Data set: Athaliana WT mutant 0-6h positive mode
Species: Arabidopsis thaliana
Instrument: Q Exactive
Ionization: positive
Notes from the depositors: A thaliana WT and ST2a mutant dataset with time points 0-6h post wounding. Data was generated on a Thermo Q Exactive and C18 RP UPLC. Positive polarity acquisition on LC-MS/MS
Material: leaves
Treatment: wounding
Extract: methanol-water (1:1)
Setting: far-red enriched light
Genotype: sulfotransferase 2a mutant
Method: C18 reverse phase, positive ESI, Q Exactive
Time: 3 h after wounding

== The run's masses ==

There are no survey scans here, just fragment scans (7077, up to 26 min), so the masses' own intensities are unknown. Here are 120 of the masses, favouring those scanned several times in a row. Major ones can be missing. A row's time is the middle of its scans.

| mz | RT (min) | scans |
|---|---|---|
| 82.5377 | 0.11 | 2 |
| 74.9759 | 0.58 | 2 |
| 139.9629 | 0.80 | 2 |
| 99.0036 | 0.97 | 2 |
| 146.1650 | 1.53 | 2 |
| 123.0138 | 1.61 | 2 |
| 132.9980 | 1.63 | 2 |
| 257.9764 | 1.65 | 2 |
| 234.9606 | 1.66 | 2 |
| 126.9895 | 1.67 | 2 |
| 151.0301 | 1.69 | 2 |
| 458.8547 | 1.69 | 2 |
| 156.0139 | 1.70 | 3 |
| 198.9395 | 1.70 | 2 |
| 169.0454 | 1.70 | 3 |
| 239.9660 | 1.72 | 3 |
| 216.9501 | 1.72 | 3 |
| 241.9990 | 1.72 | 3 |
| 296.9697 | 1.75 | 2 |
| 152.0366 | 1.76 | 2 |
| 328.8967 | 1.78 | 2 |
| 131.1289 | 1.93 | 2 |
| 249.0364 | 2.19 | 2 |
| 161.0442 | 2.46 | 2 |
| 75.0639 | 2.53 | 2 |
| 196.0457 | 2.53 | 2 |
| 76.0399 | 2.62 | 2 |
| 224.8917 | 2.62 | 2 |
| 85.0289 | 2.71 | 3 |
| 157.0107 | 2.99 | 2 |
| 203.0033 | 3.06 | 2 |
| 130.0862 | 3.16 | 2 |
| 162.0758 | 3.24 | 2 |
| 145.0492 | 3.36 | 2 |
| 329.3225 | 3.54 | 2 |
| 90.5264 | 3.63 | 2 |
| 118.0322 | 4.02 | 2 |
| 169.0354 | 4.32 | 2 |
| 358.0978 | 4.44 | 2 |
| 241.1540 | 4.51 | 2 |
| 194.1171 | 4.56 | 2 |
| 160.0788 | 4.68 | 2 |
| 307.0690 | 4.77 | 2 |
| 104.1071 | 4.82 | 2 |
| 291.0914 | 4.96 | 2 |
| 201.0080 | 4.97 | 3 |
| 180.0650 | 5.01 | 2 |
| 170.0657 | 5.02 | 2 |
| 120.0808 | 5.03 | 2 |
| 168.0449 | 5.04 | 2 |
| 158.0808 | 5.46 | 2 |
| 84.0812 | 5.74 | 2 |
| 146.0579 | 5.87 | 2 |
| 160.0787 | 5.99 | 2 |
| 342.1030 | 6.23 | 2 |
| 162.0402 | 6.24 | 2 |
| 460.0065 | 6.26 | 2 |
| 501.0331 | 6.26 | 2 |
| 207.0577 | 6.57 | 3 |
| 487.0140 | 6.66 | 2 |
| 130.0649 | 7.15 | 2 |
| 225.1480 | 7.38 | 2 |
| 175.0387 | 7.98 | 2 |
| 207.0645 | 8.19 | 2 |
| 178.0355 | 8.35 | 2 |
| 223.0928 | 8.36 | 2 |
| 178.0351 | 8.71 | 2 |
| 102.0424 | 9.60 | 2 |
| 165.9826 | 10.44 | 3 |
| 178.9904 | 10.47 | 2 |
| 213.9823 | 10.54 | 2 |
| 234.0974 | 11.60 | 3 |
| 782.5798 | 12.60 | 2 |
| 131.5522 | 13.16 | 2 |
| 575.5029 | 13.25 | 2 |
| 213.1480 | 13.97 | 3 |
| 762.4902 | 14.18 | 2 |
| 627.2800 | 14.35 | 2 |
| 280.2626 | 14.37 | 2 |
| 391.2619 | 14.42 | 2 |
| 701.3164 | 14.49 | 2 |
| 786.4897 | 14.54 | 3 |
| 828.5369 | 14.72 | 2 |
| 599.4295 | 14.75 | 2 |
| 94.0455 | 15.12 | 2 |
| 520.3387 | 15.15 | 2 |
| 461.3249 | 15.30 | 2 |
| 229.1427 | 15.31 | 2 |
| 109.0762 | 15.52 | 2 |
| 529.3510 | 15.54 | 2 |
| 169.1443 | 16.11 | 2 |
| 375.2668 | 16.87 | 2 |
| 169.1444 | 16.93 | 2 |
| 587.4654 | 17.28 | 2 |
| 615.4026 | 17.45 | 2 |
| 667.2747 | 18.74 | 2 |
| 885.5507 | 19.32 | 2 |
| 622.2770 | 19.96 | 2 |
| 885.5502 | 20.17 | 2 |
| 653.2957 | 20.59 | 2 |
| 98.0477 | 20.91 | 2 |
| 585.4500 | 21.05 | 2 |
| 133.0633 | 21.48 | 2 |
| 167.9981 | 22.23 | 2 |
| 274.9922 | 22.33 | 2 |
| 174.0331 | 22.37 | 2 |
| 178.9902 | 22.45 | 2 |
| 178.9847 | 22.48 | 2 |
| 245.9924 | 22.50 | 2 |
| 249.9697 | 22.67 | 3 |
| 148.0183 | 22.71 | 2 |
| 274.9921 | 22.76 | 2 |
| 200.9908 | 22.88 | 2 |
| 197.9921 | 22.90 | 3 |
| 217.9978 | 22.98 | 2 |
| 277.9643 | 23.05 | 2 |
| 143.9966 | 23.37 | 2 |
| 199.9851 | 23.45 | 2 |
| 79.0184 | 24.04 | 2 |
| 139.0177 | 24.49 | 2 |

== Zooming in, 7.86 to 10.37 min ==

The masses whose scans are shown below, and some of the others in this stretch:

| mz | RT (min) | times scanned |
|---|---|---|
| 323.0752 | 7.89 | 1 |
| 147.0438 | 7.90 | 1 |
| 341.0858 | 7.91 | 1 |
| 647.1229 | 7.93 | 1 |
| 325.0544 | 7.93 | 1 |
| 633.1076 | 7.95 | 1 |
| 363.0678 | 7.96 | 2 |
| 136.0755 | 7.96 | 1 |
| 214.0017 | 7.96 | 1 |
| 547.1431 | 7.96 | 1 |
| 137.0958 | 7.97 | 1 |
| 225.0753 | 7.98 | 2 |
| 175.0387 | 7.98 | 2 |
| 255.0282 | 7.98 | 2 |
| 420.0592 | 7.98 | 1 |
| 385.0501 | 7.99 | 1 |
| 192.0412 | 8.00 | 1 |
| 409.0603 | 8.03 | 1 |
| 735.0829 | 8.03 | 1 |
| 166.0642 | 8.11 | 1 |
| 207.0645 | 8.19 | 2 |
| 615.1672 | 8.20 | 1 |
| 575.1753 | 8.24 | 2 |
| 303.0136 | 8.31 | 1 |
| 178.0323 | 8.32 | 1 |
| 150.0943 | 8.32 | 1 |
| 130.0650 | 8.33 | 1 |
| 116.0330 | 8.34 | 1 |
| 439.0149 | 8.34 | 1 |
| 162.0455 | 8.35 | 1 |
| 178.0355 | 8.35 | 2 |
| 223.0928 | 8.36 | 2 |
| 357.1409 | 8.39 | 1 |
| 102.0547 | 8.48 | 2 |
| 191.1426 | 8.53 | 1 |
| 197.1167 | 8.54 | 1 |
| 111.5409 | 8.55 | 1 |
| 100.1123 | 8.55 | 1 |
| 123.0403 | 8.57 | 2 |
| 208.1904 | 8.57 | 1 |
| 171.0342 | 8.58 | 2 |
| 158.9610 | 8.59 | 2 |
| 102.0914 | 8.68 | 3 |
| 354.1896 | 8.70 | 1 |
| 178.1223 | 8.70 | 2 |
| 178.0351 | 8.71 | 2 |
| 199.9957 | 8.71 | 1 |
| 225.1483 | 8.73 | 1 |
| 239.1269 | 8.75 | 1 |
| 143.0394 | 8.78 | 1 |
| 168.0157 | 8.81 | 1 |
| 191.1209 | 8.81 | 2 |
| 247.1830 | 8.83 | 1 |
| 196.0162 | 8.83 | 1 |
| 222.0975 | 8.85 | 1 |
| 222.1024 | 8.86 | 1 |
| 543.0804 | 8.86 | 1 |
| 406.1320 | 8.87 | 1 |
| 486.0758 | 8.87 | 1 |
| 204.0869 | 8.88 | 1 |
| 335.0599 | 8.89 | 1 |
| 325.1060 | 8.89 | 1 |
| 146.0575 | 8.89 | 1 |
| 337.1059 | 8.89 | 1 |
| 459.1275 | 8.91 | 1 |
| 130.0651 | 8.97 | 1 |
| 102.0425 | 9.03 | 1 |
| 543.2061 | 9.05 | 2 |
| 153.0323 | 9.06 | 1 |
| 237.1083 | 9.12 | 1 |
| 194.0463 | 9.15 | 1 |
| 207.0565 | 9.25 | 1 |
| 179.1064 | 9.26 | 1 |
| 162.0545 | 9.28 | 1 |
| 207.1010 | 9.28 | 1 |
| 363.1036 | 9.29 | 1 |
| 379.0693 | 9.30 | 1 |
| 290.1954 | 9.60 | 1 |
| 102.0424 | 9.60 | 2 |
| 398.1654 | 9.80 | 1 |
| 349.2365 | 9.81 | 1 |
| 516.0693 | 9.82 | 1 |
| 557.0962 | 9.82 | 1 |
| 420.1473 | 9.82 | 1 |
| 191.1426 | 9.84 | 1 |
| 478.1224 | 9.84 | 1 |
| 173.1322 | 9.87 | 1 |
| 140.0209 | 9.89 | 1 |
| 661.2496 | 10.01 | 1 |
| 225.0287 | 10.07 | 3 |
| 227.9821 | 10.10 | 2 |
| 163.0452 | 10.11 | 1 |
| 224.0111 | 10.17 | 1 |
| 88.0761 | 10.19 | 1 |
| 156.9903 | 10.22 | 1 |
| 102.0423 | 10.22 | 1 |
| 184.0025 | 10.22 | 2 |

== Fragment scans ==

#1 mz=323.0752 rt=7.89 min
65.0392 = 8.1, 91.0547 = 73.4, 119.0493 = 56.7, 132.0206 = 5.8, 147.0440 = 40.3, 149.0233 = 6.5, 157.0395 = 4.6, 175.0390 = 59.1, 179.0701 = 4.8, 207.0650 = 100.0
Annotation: Fragments: 207.0650 C11H11O4+, 175.0390 C10H7O3+, 119.0493 C8H7O+, 91.0547 C7H7+. Likely formula C15H14O8 ([M+H]+, ion C15H15O8+). Class: Cinnamic acids and derivatives.

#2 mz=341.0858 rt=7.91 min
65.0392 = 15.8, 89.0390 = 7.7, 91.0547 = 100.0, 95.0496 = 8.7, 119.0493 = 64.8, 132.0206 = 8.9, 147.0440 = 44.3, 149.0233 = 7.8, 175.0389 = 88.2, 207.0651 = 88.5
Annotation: Peaks explained: 207.0651 C11H11O4+, 175.0389 C10H7O3+, 91.0547 C7H7+. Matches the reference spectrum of Sinapoyl malate. Formula C15H16O9, ion [M+H]+, structure COc1cc(C=CC(=O)OC(CC(=O)O)C(=O)O)cc(OC)c1O. Compound class: Phenylpropanoids and polyketides / Cinnamic acids and derivatives.

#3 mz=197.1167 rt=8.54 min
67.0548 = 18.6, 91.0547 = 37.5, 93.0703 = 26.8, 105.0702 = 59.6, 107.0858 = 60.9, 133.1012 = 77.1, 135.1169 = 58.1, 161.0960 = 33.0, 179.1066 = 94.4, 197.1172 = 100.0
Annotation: Assigned product ions: 179.1066 C11H15O2+, 133.1012 C10H13+, 107.0858 C8H11+, 105.0702 C8H9+. Likely Loliolide, CC1(C)CC(O)CC2(C)OC(=O)C=C12 or a close isomer (C11H16O3, [M+H]+). Class: Benzofurans.
Structure candidates for C11H16O3 [M+H]+, most likely first:
Loliolide, CC1(C)CC(O)CC2(C)OC(=O)C=C12 (0.42)
something else (0.58)

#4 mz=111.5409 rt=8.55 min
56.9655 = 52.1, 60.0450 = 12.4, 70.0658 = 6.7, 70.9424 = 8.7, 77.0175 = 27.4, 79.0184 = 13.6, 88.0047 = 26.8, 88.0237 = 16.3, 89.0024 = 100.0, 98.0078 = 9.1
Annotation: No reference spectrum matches. No formula scored well.

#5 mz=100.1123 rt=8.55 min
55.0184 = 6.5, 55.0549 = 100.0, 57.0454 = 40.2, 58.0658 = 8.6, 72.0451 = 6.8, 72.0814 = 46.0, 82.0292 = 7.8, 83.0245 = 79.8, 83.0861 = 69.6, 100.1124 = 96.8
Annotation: Assigned ions: 83.0861 C6H11+, 72.0814 C4H10N+, 58.0658 C3H8N+, 55.0549 C4H7+. Likely formula C6H13N ([M+H]+, ion C6H14N+). Class: Organonitrogen compounds.
Structure candidates for C6H13N [M+H]+, most likely first:
Cyclohexylamine, NC1CCCCC1 (0.40)
something else (0.60)

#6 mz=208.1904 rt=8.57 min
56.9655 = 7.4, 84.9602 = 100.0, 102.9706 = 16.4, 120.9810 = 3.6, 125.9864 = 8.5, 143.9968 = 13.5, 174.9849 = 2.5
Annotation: Ion formula probably C10H26NO3+. The call may need more than this one scan. Some main peaks are unassigned, so the spectrum may be mixed.

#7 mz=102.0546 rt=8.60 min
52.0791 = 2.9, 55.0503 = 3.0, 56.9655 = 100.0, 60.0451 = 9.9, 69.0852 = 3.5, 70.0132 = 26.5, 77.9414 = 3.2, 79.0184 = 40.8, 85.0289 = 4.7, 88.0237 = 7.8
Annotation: Fragments: 85.0289 C4H5O2+, 60.0451 C2H6NO+. Ion formula probably C4H8NO2+. Some main peaks are unassigned, so the spectrum may be mixed.

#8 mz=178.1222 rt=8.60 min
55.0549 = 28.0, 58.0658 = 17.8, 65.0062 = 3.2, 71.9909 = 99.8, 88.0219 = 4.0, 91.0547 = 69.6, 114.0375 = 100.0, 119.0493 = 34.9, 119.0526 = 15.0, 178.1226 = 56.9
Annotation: Fragments: 119.0493 C8H7O+, 91.0547 C7H7+, 58.0658 C3H8N+, 55.0549 C4H7+. Likely formula C11H16NO ([M]+, ion C11H16NO+). Some main peaks are unassigned, so the spectrum may be mixed.

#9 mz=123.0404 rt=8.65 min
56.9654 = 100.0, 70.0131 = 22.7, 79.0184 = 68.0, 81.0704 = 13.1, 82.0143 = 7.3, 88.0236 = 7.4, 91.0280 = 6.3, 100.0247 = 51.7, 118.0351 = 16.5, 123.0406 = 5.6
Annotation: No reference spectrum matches. No formula scored well.

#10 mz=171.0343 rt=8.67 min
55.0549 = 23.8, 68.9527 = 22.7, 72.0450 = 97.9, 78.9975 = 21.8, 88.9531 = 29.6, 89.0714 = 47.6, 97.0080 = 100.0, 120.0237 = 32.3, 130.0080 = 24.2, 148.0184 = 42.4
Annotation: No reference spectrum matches. No formula scored well. By mass alone: 55.0549 C4H7+.

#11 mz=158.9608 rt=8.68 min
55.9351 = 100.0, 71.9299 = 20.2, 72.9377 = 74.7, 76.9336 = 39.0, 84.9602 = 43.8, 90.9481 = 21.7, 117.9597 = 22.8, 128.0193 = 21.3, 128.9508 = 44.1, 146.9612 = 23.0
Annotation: Likely inorganic or metal-containing ion.

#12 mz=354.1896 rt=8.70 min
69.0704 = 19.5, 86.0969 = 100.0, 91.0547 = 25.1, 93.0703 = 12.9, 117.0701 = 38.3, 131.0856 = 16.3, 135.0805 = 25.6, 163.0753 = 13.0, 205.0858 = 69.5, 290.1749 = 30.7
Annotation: Assigned ions: 205.0858 C12H13O3+, 117.0701 C9H9+, 86.0969 C5H12N+. Tentatively CCC(C)C(NC(=O)CC1CCC(=O)C1CC=CCC(=O)O)C(=O)O or a related isomer (C18H27NO6, [M+H]+). Class: Carboxylic acids and derivatives.
Structure candidates for C18H27NO6 [M+H]+, most likely first:
CCC(C)C(NC(=O)CC1CCC(=O)C1CC=CCC(=O)O)C(=O)O (0.24)
something else (0.76)

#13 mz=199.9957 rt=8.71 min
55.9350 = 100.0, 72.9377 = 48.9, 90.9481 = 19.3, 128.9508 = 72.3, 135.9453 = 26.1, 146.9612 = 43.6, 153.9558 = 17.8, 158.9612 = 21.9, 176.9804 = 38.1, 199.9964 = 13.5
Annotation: Likely inorganic or metal-containing ion.

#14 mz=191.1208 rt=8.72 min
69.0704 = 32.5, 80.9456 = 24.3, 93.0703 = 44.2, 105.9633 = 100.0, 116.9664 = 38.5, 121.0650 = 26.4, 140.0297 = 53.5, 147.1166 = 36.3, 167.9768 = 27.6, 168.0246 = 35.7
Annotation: Ion formula probably C8H19N2OS+. Another ion of the same compound would help confirm this. Some main peaks are unassigned, so the spectrum may be mixed.

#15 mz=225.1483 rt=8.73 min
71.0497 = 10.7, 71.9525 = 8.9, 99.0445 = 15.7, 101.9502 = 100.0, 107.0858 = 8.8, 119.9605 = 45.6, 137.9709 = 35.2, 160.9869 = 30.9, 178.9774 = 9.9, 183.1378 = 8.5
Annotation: Assigned ions: 183.1378 C11H19O2+, 107.0858 C8H11+, 99.0445 C5H7O2+, 71.0497 C4H7O+. Ion formula probably C13H21O3+. Some main peaks are unassigned, so the spectrum may be mixed.

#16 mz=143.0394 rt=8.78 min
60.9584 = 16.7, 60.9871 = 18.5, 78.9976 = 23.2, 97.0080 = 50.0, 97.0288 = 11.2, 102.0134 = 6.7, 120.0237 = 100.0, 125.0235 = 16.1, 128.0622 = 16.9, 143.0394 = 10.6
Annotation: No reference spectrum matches. No formula scored well.

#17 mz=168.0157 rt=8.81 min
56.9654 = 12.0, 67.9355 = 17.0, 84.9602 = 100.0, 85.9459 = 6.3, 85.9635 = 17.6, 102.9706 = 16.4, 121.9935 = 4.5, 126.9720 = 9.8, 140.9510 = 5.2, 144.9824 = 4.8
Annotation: Likely inorganic or metal-containing ion.

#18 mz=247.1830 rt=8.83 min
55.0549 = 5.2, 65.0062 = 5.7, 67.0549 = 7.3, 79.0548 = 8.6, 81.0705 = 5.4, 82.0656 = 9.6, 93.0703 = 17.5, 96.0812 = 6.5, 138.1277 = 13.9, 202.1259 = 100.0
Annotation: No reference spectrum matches. Formula candidates: C12H27N2OS+, score 0.41. Neutral losses: C2H7N to 202.1259. By mass alone: 81.0705 C6H9+, 79.0548 C6H7+, 67.0549 C5H7+, 55.0549 C4H7+.

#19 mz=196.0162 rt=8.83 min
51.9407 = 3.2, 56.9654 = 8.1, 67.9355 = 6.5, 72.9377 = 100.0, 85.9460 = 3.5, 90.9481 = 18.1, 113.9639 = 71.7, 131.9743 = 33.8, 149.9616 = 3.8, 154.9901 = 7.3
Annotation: Likely inorganic or metal-containing ion.

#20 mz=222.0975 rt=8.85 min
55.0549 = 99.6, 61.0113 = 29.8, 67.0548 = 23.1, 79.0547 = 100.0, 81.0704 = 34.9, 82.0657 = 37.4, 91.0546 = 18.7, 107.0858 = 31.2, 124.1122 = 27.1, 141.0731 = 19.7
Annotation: Assigned ions: 107.0858 C8H11+, 82.0657 C5H8N+, 81.0704 C6H9+, 79.0547 C6H7+, 61.0113 C2H5S+, 55.0549 C4H7+. Ion formula probably C9H20NOS2+.
Structure candidates for C9H19NOS2 [M+H]+, most likely first:
N-hydroxy-8-methylsulfanyloctanethioamide, CSCCCCCCCC(S)=NO (in silico) (0.12)
something else (0.88)

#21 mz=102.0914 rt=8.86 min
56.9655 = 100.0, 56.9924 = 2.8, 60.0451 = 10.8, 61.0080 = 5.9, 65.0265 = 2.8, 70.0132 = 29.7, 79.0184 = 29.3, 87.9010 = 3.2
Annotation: Ion formula probably C5H12NO+. The call may need more than this one scan. Some main peaks are unassigned, so the spectrum may be mixed.

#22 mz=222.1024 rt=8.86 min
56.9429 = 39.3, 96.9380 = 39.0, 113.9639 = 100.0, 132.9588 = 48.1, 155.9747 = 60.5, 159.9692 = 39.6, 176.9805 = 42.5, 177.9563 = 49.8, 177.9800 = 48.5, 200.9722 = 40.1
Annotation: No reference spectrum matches. No formula scored well.

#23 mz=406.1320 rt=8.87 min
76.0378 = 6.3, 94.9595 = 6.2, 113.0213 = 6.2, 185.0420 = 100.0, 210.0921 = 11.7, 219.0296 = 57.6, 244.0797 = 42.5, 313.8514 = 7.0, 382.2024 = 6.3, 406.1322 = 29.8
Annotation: Fragments: 244.0797 C8H15NNaO6+, 113.0213 C3H6NaO3+. Tentatively CSCCCCCCCC(=NO)SC1OC(CO)C(O)C(O)C1O or a related isomer (C15H29NO6S2, [M+Na]+).
Structure candidates for C15H29NO6S2 [M+Na]+, most likely first:
CSCCCCCCCC(=NO)SC1OC(CO)C(O)C(O)C1O (0.50)
something else (0.50)

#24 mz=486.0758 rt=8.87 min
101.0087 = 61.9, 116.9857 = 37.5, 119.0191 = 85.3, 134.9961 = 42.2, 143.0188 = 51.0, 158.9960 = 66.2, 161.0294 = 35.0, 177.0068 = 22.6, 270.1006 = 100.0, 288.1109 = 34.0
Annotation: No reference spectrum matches. No formula scored well.

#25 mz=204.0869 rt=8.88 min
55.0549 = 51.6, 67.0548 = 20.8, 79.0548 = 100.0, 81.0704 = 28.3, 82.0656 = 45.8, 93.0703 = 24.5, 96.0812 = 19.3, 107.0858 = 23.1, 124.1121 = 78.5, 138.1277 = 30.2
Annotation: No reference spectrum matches. Formula candidates: C9H18NS2+, score 0.87; C8H14NO5+, score 0.11. If right, neutral C9H17NS2, [M+H]+. If C9H18NS2+: peaks explained: 138.1277 C9H16N+, 124.1121 C8H14N+, 82.0656 C5H8N+, 81.0704 C6H9+, 79.0548 C6H7+, 55.0549 C4H7+.

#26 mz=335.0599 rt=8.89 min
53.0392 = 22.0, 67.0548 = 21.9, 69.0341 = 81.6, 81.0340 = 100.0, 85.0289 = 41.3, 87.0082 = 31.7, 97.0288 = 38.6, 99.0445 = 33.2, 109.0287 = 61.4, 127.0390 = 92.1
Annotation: Fragments: 127.0390 C6H7O3+, 81.0340 C5H5O+. Ion formula probably C12H15O11+.

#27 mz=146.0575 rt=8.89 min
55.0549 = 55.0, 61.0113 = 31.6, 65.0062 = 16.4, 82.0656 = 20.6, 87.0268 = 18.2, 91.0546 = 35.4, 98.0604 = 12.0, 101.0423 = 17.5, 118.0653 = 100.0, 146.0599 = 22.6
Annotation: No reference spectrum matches. No formula scored well. By mass alone: 98.0604 C5H8NO+, 91.0546 C7H7+, 82.0656 C5H8N+, 55.0549 C4H7+. Possible markers: 91.0546 (benzyl or tropylium).

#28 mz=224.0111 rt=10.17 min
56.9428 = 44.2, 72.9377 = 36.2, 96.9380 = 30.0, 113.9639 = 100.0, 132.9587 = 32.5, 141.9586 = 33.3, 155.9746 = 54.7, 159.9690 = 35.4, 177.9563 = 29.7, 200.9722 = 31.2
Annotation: Likely inorganic or metal-containing ion.

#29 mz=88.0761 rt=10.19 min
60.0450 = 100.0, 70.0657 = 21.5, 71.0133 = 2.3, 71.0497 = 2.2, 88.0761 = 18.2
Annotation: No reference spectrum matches. No formula scored well. Neutral losses: H2O to 70.0657, C2H4 to 60.0450. By mass alone: 70.0657 C4H8N+, 60.0450 C2H6NO+. Possible markers: 70.0657 (proline immonium).

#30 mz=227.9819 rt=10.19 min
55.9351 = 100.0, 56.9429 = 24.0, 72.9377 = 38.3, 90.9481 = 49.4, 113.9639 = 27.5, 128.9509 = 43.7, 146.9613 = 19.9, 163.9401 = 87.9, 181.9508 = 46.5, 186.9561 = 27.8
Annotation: Likely inorganic or metal-containing ion.

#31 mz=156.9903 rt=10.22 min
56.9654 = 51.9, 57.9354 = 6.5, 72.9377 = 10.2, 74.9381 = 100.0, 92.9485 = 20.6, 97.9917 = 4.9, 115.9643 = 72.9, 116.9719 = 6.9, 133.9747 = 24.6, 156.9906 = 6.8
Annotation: Likely inorganic or metal-containing ion.

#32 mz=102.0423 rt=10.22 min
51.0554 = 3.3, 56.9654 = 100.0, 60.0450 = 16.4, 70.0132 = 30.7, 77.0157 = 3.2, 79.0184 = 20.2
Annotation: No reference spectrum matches. No formula scored well. By mass alone: 60.0450 C2H6NO+.

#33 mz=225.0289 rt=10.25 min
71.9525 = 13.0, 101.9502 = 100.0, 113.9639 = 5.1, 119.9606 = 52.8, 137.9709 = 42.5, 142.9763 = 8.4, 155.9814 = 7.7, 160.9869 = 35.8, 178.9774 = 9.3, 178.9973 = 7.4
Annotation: Likely inorganic or metal-containing ion.

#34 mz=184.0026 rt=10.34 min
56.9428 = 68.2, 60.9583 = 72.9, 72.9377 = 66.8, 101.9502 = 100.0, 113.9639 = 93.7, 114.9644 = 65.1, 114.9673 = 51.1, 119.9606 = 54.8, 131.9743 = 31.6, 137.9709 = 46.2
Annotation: Likely inorganic or metal-containing ion.

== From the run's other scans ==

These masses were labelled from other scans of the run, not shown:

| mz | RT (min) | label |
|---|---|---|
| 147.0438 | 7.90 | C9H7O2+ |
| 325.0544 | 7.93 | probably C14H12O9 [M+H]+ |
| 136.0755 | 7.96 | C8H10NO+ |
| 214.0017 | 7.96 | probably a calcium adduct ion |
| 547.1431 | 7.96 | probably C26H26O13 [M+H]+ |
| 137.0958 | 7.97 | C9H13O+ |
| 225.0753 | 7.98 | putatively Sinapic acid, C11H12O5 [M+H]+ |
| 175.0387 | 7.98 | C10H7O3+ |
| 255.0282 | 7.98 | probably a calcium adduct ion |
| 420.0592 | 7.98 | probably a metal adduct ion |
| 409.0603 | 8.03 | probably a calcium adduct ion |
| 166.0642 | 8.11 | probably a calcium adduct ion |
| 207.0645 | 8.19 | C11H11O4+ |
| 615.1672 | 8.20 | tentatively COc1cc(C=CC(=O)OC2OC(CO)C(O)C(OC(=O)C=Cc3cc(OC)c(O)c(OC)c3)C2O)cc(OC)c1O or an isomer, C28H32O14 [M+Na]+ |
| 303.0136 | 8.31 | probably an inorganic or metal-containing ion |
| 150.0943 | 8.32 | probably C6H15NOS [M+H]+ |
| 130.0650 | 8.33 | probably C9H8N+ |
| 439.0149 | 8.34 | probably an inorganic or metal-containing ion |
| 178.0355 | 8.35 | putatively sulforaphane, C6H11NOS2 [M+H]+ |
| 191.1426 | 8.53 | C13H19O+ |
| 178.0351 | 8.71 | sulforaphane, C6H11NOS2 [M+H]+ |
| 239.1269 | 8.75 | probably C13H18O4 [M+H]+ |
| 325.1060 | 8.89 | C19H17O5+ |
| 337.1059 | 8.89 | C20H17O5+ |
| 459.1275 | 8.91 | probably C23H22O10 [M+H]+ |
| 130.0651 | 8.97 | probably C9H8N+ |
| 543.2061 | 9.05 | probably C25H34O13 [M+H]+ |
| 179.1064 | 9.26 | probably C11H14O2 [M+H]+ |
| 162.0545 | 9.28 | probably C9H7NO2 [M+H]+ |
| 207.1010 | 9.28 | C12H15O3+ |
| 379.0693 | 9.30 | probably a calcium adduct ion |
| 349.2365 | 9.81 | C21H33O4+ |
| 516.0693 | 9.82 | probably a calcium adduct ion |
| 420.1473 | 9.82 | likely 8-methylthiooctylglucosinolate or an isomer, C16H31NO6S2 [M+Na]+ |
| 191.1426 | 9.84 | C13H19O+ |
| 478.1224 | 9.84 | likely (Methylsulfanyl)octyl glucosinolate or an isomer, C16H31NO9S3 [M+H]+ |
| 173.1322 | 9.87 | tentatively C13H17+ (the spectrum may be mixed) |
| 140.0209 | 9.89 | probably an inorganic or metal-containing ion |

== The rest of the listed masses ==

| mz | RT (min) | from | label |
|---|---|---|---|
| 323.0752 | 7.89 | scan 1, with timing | probably [M+H-H2O]+ of the molecule that gives 341.0858 (putatively Sinapoyl malate) |
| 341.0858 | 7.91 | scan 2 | putatively Sinapoyl malate, C15H16O9 [M+H]+ |
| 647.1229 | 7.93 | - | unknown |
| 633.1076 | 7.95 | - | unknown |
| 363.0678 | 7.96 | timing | probably [M+Na]+ of the molecule that gives 341.0858 (putatively Sinapoyl malate) |
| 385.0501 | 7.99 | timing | probably [M+2Na-H]+ of the molecule that gives 341.0858 (putatively Sinapoyl malate) |
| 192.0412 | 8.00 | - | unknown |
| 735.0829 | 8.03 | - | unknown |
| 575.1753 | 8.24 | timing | probably [M+H-H2O]+ of the molecule that gives 615.1672 (C28H32O14) |
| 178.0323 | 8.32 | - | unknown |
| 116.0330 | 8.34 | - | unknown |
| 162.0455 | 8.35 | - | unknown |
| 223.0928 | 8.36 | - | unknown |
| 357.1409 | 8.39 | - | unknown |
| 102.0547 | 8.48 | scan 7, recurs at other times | tentatively C4H8NO2+ (the spectrum may be mixed) (perhaps background, or a peak's tail) |
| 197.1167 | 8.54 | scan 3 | likely Loliolide or an isomer, C11H16O3 [M+H]+ |
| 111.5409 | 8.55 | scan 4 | unknown |
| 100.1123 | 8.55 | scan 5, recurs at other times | probably C6H13N [M+H]+ (perhaps background, or a peak's tail) |
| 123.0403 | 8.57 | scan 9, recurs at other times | unknown (perhaps background, or a peak's tail) |
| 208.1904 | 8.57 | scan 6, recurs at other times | tentatively C10H26NO3+ (the spectrum may be mixed) (perhaps background, or a peak's tail) |
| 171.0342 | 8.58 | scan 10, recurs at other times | unknown (perhaps background, or a peak's tail) |
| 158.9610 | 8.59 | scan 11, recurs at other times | probably an inorganic or metal-containing ion (perhaps background, or a peak's tail) |
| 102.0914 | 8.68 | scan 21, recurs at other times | tentatively C5H12NO+ (the spectrum may be mixed) (perhaps background, or a peak's tail) |
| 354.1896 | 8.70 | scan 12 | tentatively CCC(C)C(NC(=O)CC1CCC(=O)C1CC=CCC(=O)O)C(=O)O or an isomer, C18H27NO6 [M+H]+ |
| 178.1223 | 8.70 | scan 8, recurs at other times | probably C11H16NO [M]+ (the spectrum may be mixed) (perhaps background, or a peak's tail) |
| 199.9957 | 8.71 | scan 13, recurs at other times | probably an inorganic or metal-containing ion (perhaps background, or a peak's tail) |
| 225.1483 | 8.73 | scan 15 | tentatively C13H21O3+ (the spectrum may be mixed) |
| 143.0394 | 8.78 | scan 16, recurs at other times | unknown (perhaps background, or a peak's tail) |
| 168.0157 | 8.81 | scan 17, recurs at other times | probably an inorganic or metal-containing ion (perhaps background, or a peak's tail) |
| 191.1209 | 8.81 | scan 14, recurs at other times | tentatively C8H19N2OS+ (the spectrum may be mixed) (perhaps background, or a peak's tail) |
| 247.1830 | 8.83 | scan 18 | unknown |
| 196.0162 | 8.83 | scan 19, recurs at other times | probably an inorganic or metal-containing ion (perhaps background, or a peak's tail) |
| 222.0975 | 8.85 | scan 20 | tentatively C9H20NOS2+ |
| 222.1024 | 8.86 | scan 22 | unknown |
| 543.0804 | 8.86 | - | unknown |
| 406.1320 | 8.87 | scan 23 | tentatively CSCCCCCCCC(=NO)SC1OC(CO)C(O)C(O)C1O or an isomer, C15H29NO6S2 [M+Na]+ |
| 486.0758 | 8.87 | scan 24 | unknown |
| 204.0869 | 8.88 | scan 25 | unknown |
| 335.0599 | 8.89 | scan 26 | tentatively C12H15O11+ |
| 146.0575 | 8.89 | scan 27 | unknown |
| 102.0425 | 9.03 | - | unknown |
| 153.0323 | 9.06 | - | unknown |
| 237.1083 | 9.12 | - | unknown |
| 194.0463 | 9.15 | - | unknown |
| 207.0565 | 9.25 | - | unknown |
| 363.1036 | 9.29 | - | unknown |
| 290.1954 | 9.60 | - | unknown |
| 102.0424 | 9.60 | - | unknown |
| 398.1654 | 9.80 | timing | probably [M+H]+ of the molecule that gives 420.1473 (likely 8-methylthiooctylglucosinolate or an isomer) |
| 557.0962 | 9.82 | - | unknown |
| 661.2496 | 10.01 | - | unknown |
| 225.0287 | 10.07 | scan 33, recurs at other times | probably an inorganic or metal-containing ion (perhaps background, or a peak's tail) |
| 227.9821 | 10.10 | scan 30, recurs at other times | probably an inorganic or metal-containing ion (perhaps background, or a peak's tail) |
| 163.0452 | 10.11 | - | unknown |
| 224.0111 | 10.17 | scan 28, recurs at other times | probably an inorganic or metal-containing ion (perhaps background, or a peak's tail) |
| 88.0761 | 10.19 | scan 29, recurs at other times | unknown (perhaps background, or a peak's tail) |
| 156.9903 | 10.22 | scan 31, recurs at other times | probably an inorganic or metal-containing ion (perhaps background, or a peak's tail) |
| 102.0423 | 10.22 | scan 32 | unknown |
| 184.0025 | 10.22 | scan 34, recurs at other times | probably an inorganic or metal-containing ion (perhaps background, or a peak's tail) |

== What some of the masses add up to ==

- At 7.91 min, 4 masses probably come from one molecule, putatively Sinapoyl malate (C15H16O9): 341.0858 [M+H]+, 363.0678 [M+Na]+, 323.0752 [M+H-H2O]+ and 385.0501 [M+2Na-H]+.
- At 8.20 min, 2 masses probably come from one molecule, tentatively COc1cc(C=CC(=O)OC2OC(CO)C(O)C(OC(=O)C=Cc3cc(OC)c(O)c(OC)c3)C2O)cc(OC)c1O or an isomer (C28H32O14): 615.1672 [M+Na]+ and 575.1753 [M+H-H2O]+.
- At 9.82 min, 2 masses probably come from one molecule, likely 8-methylthiooctylglucosinolate or an isomer (C16H31NO6S2): 420.1473 [M+Na]+ and 398.1654 [M+H]+.